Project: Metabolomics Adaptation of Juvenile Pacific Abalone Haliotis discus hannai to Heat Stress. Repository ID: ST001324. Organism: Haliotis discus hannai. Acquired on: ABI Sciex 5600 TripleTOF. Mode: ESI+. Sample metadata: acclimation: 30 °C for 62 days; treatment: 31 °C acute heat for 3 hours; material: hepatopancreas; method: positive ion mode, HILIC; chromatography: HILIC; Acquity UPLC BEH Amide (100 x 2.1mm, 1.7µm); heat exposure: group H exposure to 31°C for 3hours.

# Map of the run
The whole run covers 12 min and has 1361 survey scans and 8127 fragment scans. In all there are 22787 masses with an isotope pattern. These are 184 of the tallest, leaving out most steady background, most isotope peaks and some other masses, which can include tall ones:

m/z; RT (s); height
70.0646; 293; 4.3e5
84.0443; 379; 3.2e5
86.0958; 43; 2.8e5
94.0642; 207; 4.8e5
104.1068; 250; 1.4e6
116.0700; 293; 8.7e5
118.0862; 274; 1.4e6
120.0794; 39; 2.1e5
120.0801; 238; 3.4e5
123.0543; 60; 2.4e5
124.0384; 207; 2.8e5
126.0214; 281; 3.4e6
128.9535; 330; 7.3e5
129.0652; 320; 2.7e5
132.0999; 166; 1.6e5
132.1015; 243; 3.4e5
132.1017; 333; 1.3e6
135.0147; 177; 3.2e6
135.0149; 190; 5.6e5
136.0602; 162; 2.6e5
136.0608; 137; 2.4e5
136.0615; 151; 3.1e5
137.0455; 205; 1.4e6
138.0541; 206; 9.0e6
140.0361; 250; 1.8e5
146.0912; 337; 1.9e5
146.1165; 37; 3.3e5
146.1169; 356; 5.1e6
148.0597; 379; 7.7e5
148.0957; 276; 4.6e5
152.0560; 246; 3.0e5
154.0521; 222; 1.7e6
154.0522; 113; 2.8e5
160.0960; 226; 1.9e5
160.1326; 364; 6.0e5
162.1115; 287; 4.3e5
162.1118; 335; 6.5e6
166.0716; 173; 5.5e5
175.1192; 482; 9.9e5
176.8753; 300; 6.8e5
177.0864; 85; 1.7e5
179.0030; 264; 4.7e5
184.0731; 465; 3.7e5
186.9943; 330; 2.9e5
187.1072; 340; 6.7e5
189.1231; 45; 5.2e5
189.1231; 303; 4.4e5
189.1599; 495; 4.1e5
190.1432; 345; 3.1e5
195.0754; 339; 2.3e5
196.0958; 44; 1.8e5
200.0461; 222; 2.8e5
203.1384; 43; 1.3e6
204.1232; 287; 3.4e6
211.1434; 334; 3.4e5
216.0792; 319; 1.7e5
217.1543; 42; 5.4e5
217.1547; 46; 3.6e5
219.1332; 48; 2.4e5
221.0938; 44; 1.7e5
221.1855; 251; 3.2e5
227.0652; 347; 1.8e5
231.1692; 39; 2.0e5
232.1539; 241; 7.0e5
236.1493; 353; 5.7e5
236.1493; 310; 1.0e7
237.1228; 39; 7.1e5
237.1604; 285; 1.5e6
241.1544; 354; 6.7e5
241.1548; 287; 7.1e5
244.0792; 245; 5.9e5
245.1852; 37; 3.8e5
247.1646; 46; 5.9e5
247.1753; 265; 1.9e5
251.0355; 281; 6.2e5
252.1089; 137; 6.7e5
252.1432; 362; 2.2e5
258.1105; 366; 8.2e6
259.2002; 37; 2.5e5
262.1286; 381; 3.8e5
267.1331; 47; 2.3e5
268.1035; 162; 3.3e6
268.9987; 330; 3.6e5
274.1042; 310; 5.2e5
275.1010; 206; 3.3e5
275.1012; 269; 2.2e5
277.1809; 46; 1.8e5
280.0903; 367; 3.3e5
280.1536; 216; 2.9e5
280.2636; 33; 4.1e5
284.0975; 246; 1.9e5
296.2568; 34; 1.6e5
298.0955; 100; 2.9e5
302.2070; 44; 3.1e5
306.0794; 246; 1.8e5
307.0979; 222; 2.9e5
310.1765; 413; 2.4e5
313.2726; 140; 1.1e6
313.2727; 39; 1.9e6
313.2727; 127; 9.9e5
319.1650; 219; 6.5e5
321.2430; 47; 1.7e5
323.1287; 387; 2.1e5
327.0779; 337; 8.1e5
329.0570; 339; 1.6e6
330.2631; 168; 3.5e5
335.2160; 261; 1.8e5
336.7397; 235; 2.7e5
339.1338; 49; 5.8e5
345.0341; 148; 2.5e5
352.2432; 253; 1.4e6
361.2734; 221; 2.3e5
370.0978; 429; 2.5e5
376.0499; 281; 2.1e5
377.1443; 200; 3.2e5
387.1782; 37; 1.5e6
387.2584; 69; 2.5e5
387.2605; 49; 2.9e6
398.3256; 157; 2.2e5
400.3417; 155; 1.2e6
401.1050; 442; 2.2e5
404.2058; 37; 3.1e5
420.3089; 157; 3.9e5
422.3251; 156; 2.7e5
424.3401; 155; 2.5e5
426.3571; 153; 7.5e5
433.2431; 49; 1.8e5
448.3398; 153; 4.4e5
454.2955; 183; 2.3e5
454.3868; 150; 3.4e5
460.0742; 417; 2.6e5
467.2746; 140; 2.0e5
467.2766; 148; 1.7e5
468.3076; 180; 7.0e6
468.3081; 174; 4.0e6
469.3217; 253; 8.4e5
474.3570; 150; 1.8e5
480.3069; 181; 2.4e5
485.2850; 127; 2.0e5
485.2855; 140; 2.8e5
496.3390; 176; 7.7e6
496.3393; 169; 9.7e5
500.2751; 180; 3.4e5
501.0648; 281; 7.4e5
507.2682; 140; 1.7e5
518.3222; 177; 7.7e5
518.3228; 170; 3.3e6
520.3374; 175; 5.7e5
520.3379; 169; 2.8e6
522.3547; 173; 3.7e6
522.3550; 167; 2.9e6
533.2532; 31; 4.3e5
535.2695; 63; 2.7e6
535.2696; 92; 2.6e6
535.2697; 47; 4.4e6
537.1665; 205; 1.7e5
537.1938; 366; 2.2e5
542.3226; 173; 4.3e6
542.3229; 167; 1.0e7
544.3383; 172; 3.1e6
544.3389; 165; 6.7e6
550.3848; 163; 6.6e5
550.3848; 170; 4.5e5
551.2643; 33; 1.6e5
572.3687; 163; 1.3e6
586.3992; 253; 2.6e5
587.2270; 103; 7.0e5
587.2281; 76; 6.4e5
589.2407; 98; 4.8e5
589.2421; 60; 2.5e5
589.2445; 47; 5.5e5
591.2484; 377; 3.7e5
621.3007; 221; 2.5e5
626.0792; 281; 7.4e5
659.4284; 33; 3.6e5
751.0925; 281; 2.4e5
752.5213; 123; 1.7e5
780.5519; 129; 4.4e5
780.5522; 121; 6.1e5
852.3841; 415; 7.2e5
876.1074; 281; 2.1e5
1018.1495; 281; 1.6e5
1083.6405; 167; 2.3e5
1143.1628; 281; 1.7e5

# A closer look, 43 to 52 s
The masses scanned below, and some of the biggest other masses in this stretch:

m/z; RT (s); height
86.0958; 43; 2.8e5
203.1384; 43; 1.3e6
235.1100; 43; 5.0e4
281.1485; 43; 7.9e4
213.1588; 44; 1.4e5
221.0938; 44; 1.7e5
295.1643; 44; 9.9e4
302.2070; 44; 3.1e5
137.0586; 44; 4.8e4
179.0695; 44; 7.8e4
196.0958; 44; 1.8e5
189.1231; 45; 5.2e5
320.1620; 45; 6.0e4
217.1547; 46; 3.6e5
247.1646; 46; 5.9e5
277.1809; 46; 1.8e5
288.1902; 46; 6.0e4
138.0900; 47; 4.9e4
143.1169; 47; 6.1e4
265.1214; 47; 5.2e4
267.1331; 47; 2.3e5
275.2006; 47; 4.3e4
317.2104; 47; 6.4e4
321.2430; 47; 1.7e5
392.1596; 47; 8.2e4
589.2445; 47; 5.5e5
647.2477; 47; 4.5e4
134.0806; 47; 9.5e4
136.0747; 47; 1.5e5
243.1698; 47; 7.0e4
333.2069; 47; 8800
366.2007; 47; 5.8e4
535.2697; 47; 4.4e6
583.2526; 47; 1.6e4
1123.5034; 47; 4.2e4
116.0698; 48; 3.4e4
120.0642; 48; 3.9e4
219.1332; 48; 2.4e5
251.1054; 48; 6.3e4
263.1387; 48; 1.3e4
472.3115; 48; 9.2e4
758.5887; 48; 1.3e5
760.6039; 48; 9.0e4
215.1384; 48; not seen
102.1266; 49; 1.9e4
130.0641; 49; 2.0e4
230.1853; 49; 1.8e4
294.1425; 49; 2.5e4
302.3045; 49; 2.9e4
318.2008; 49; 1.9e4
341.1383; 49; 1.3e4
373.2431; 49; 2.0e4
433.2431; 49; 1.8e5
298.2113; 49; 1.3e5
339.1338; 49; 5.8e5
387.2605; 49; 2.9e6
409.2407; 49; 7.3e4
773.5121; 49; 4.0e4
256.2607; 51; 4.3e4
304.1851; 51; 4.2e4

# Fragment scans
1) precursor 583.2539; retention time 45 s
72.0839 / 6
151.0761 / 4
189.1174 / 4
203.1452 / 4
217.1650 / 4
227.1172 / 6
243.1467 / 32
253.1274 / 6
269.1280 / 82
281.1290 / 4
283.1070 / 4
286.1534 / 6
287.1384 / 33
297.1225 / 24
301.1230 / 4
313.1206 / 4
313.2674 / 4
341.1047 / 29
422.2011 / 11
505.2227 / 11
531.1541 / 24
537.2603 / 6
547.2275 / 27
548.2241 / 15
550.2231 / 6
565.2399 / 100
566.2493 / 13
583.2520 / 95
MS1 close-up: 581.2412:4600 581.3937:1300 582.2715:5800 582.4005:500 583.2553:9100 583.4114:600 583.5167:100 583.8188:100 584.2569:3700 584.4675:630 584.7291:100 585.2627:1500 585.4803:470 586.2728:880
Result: Precursor loses H2O + NH3 to 548.2241.

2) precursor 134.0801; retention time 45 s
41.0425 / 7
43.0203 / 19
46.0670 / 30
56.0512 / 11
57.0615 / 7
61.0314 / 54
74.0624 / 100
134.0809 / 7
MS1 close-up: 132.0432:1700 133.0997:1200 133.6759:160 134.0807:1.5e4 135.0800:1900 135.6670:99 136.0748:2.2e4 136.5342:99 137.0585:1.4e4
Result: Tentative composition C5H12NO3+. The call may need more than this one scan. Some main peaks are unassigned, so the spectrum may be mixed.

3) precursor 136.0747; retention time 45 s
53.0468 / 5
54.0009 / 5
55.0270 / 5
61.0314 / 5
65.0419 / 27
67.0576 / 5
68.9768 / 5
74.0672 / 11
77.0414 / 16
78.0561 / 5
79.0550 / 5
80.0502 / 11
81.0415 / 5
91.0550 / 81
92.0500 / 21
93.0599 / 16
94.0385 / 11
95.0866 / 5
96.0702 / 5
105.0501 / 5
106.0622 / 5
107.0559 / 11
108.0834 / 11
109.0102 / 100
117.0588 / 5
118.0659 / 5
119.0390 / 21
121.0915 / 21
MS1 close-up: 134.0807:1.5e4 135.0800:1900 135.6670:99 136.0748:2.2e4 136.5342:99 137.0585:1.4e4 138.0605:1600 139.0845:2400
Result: Tentative composition C8H10NO+. Possibly formed in the source.

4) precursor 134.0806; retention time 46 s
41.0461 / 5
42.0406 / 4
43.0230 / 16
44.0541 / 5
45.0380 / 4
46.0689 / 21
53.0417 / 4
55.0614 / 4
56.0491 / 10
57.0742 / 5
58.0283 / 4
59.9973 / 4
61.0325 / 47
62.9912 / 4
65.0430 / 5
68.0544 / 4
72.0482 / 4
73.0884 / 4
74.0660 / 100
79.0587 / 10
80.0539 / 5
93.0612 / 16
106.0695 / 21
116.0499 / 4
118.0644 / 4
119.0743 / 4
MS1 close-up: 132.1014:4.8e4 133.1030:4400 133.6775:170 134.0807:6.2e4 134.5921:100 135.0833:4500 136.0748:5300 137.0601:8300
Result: Tentative composition C5H12NO3+. The call may need more than this one scan. Some main peaks are unassigned, so the spectrum may be mixed.

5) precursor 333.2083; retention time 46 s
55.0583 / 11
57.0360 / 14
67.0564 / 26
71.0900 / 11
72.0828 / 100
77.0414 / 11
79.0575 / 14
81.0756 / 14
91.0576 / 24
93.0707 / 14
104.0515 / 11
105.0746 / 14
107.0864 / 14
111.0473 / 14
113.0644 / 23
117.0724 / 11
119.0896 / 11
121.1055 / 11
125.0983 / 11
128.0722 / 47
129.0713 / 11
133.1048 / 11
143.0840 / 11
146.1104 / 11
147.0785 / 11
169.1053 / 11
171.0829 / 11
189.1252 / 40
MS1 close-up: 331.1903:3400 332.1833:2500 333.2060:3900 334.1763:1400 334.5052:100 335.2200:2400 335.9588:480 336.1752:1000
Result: Fragments with one fitting formula: 129.0713 C10H9+, 125.0983 C8H13O+, 107.0864 C8H11+, 93.0707 C7H9+, 72.0828 C4H10N+.

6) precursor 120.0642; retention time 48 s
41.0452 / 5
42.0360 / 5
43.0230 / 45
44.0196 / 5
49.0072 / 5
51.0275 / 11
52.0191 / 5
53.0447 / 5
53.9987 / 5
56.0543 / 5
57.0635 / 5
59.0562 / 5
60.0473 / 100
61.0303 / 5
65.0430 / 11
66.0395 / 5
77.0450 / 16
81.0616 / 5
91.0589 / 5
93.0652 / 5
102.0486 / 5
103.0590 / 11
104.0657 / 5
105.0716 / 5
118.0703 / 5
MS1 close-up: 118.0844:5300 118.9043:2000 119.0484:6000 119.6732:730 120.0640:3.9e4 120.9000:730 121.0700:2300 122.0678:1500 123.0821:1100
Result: Ion formula C4H10NO3+; adduct and structure open. Some main peaks are unassigned, so the spectrum may be mixed.

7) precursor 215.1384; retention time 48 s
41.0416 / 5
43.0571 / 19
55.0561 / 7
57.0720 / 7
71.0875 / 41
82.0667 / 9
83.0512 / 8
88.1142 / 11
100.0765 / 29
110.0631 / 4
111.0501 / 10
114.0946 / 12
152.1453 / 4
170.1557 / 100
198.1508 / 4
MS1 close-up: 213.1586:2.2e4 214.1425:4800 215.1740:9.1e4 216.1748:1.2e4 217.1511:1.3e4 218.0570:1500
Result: Tentative composition C10H19N2O3+. Some main peaks are unassigned, so the spectrum may be mixed.

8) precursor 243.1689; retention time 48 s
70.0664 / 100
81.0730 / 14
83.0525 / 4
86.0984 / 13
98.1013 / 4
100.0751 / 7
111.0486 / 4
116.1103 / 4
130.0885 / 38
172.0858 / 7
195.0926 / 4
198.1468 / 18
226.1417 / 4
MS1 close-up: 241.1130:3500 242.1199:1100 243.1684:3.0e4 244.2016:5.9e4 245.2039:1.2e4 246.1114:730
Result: Tentative composition C12H23N2O3+. (p = 0.61).
Annotated peaks: 130.0885 C6H12NO2+ (loss of C6H11NO); 100.0751 C5H10NO+ (loss of C7H13NO2); 86.0984 C5H12N+ (loss of C7H11NO3); 70.0664 C4H8N+ (loss of C8H15NO3)

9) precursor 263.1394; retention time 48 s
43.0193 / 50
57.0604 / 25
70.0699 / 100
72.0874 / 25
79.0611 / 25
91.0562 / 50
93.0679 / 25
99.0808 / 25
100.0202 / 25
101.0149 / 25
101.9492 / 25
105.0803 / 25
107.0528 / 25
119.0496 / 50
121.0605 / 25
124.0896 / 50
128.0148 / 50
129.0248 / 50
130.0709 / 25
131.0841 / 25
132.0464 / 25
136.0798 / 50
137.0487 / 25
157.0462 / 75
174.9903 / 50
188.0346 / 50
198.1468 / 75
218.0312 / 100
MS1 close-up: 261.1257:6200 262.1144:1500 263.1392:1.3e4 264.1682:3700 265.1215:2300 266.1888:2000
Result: Fragments with one fitting formula: 43.0193 C2H3O+.

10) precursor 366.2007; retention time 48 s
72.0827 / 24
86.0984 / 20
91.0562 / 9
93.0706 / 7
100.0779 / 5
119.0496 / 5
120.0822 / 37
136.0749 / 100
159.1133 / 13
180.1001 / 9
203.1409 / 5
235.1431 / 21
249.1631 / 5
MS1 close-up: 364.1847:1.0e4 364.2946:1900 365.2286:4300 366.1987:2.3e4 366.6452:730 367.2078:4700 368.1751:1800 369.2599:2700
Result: Tentative composition C18H28N3O5+. (p = 0.54).
Possible structures for C18H27N3O5 [M+H]+ (probability): 0.06 Tyr-Ala-Ile, CCC(C)C(NC(=O)C(C)NC(=O)C(N)Cc1ccc(O)cc1)C(=O)O; 0.05 Ile-Tyr-Ala, CCC(C)C(N)C(=O)NC(Cc1ccc(O)cc1)C(=O)NC(C)C(=O)O; 0.05 Tyr-Ile-Ala, CCC(C)C(NC(=O)C(N)Cc1ccc(O)cc1)C(=O)NC(C)C(=O)O; 0.84 other
Annotated peaks: 249.1631 C14H21N2O2+ (loss of C4H7NO3); 203.1409 C9H19N2O3+ (loss of C9H9NO2); 180.1001 C5H14N3O4+ (loss of C13H14O); 159.1133 C7H15N2O2+; 120.0822 C8H10N+; 119.0496 C8H7O+; 100.0779 C5H10NO+; 93.0706 C7H9+; 91.0562 C7H7+; 86.0984 C5H12N+; 72.0827 C4H10N+

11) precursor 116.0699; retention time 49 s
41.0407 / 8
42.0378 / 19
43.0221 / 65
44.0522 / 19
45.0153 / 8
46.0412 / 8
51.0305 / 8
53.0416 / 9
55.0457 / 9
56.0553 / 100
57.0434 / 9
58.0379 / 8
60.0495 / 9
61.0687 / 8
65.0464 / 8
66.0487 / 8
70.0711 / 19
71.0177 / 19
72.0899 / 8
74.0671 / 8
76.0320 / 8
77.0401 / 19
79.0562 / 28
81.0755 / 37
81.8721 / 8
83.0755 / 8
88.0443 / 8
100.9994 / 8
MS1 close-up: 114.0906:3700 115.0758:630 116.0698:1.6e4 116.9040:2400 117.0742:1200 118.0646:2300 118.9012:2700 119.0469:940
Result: No annotation.

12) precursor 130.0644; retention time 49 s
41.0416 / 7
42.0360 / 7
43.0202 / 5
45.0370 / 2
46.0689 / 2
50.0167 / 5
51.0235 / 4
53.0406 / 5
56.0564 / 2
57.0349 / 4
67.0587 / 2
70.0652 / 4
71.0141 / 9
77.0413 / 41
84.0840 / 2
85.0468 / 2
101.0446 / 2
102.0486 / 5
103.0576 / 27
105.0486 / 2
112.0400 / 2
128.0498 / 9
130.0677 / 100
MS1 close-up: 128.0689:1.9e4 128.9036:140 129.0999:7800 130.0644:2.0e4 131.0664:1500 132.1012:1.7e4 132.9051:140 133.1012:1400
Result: Fragments with one fitting formula: 71.0141 C3H3O2+, 57.0349 C3H5O+, 53.0406 C4H5+, 51.0235 C4H3+.

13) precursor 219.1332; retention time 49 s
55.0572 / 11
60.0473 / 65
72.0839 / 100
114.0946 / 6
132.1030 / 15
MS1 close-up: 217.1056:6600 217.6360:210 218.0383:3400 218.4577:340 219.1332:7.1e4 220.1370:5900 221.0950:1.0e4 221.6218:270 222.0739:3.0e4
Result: Tentative composition C9H19N2O4+. The call may need more than this one scan. Some main peaks are unassigned, so the spectrum may be mixed.

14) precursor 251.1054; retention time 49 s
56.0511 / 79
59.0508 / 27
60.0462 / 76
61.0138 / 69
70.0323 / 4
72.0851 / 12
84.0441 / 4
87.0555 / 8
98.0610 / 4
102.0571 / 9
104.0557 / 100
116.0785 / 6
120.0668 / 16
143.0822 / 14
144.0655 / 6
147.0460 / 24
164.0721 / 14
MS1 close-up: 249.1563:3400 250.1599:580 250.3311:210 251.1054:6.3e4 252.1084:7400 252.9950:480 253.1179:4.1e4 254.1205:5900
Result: Fragments with one fitting formula: 102.0571 C4H8NO2+, 87.0555 C3H7N2O+, 60.0462 C2H6NO+, 59.0508 C3H7O+, 56.0511 C3H6N+.

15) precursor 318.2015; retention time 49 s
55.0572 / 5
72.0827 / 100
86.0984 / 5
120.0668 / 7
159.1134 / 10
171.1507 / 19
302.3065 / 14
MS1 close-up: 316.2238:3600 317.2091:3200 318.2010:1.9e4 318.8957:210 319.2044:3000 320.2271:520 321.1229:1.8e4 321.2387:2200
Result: Ion C14H28N3O5+, likely [M+H]+ of C14H27N3O5; structure open. (p = 0.95). Likely class: Polypeptides.
Possible structures for C14H27N3O5 [M+H]+ (probability): 0.20 Val-Val-Thr, CC(C)C(N)C(=O)NC(C(=O)NC(C(=O)O)C(C)O)C(C)C; 0.80 other
Annotated peaks: 171.1507 C9H19N2O+ (loss of C5H9NO4); 159.1134 C7H15N2O2+ (loss of C7H13NO3); 120.0668 C4H10NO3+ (loss of C10H18N2O2); 86.0984 C5H12N+; 72.0827 C4H10N+

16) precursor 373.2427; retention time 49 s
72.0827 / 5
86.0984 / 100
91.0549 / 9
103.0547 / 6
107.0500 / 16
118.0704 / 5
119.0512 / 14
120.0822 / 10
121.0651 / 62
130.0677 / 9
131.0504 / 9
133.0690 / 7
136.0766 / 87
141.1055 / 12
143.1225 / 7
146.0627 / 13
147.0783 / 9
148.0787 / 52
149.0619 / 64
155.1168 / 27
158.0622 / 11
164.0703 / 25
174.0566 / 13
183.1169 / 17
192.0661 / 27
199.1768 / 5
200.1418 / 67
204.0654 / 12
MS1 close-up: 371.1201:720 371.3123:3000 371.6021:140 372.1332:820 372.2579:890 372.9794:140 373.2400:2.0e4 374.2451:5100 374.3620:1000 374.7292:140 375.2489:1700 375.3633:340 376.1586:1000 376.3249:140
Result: Fragments with one fitting formula: 120.0822 C8H10N+, 86.0984 C5H12N+. Possible markers: 86.0984 (leucine or isoleucine immonium).

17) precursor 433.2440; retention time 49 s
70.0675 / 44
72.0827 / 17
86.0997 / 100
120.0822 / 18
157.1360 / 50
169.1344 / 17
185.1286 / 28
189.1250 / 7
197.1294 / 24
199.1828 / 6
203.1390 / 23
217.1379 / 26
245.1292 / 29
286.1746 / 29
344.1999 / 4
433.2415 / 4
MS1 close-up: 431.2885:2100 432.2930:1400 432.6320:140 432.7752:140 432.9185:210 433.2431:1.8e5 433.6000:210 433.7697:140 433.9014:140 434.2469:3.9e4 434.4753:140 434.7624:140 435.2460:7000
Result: Fragments with one fitting formula: 157.1360 C8H17N2O+, 120.0822 C8H10N+, 72.0827 C4H10N+. Possible markers: 120.0822 (phenylalanine immonium).

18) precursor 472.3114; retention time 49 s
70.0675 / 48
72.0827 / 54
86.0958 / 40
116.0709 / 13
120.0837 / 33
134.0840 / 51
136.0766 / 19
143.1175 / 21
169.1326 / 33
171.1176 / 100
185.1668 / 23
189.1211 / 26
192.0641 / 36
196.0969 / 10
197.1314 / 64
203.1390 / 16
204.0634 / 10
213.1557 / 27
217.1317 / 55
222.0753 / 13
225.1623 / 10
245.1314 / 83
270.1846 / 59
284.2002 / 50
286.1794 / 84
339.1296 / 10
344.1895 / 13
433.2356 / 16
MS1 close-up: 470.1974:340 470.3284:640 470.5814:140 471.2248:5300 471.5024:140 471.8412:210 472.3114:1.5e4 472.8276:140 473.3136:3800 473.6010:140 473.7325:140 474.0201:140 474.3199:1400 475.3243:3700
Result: Tentative composition C22H42N5O6+. The call may need more than this one scan. (p = 0.80).
Annotated peaks: 286.1794 C13H24N3O4+ (loss of C9H18N2O2); 284.2002 C14H26N3O3+ (loss of C8H16N2O3); 270.1846 C13H24N3O3+; 245.1314 C14H17N2O2+; 225.1623 C12H21N2O2+; 222.0753 C6H12N3O6+; 217.1317 C8H17N4O3+; 204.0634 C6H10N3O5+; 197.1314 C10H17N2O2+; 192.0641 C5H10N3O5+; 185.1668 C10H21N2O+; 171.1176 C13H15+; 136.0766 C8H10NO+; 116.0709 C5H10NO2+; 86.0958 C5H12N+; 72.0827 C4H10N+

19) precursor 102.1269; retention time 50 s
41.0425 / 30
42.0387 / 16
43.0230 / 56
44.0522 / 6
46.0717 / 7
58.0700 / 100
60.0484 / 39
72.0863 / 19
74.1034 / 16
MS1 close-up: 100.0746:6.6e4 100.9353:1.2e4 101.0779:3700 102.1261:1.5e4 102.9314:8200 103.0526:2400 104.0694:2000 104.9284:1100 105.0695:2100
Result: Tentative composition C6H16N+. The call may need more than this one scan. Some main peaks are unassigned, so the spectrum may be mixed.

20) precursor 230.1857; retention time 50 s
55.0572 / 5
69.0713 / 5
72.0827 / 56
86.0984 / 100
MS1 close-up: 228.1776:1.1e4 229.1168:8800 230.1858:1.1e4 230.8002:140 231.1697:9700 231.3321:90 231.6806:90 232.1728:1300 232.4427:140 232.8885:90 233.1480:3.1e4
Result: Ion C11H24N3O2+, likely [M+H]+ of C11H23N3O2; structure open. (p = 0.95). Likely class: Carboxylic acids and derivatives.
Annotated peaks: 86.0984 C5H12N+ (loss of C6H12N2O2); 72.0827 C4H10N+ (loss of C7H14N2O2); 69.0713 C5H9+ (loss of C6H15N3O2)

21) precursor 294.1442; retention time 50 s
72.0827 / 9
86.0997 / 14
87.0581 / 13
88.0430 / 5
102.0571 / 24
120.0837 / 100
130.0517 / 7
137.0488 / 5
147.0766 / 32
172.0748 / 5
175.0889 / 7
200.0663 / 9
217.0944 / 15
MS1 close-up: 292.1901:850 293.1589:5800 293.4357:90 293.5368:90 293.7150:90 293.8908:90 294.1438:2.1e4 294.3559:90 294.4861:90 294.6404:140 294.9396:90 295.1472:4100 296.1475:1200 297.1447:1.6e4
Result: Ion formula C14H20N3O4+; adduct and structure open. Some main peaks are unassigned, so the spectrum may be mixed.

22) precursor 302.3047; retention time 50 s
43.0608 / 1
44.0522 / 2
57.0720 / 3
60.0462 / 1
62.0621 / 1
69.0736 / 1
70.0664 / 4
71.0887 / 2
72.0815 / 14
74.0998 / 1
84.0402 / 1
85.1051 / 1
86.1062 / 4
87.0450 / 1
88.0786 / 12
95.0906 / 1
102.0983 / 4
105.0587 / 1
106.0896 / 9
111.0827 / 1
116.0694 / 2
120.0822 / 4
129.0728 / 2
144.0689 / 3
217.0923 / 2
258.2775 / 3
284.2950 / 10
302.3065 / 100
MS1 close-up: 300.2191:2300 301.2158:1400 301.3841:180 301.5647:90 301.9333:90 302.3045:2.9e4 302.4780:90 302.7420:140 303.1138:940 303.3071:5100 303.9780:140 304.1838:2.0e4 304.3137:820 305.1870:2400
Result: Ion formula C18H40NO2+; adduct and structure open.

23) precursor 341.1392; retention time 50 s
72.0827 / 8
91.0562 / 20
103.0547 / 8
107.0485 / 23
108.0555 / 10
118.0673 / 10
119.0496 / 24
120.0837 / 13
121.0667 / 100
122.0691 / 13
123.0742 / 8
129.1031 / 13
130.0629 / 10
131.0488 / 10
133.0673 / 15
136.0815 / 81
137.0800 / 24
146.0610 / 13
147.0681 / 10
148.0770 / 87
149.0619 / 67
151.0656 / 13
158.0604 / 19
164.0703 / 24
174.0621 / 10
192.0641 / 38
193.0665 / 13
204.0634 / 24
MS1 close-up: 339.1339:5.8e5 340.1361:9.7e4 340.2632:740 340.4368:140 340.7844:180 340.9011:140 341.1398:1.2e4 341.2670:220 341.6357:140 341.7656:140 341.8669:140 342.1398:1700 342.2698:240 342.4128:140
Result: Ion C19H19N2O4+, likely [M+H]+ of C19H18N2O4; structure open. The selected precursor is its M+2 isotope peak. (p = 0.82)

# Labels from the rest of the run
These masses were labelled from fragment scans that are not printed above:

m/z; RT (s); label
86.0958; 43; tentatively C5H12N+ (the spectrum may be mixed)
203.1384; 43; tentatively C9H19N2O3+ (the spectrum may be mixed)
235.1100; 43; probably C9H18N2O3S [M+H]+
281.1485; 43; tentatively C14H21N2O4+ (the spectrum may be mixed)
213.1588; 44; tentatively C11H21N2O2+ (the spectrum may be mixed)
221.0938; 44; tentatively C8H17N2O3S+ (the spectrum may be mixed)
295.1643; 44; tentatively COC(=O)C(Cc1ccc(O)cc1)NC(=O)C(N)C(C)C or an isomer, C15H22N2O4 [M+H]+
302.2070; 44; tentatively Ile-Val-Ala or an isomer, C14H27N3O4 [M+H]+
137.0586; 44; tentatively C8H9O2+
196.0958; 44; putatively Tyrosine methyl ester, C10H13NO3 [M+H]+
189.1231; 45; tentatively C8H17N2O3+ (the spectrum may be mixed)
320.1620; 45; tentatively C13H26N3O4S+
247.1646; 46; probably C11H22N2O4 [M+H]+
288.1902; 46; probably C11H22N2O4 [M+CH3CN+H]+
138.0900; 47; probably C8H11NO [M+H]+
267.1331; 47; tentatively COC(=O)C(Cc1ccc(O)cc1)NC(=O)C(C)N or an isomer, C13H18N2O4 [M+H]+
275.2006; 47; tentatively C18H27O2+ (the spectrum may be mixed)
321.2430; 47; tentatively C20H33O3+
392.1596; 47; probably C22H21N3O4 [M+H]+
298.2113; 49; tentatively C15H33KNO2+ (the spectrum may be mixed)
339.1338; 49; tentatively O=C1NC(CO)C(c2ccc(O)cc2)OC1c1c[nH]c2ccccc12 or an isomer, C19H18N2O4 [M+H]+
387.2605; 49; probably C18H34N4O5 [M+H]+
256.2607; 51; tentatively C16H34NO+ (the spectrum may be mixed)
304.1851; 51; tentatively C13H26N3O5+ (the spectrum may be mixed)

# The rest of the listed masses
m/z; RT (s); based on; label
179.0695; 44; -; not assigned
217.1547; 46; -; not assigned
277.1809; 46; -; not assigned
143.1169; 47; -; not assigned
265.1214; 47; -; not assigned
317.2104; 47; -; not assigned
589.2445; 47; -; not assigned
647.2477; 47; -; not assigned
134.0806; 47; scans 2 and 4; tentatively C5H12NO3+ (the spectrum may be mixed)
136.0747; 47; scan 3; tentatively C8H10NO+
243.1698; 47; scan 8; tentatively C12H23N2O3+
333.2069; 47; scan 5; not assigned
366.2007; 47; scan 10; tentatively C18H28N3O5+
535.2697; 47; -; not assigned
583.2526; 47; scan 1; not assigned
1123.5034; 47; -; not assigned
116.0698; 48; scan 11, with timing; probably an in-source fragment of the molecule that gives 472.3115 (tentatively C22H42N5O6+)
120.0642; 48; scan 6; probably C4H10NO3+ (the spectrum may be mixed)
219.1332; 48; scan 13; tentatively C9H19N2O4+ (the spectrum may be mixed)
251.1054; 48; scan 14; not assigned
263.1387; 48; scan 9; not assigned
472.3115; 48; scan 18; tentatively C22H42N5O6+
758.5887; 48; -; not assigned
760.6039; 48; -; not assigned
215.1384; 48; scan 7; tentatively C10H19N2O3+ (the spectrum may be mixed) (not in the survey scan, so doubtful)
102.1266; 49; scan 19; tentatively C6H16N+ (the spectrum may be mixed)
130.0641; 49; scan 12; not assigned
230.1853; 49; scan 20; probably C11H23N3O2 [M+H]+
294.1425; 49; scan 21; probably C14H20N3O4+ (the spectrum may be mixed)
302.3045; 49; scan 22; probably C18H40NO2+
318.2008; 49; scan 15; probably C14H27N3O5 [M+H]+
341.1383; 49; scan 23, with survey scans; probably an isotope peak of 339.1338
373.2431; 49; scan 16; not assigned
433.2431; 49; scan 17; not assigned
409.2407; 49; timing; probably [M+Na]+ of the molecule that gives 387.2605 (C18H34N4O5)
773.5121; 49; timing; probably [2M+H]+ of the molecule that gives 387.2605 (C18H34N4O5)

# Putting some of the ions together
- At 49 s, 3 masses probably come from one molecule, C18H34N4O5: 387.2605 [M+H]+, 409.2407 [M+Na]+ and 773.5121 [2M+H]+.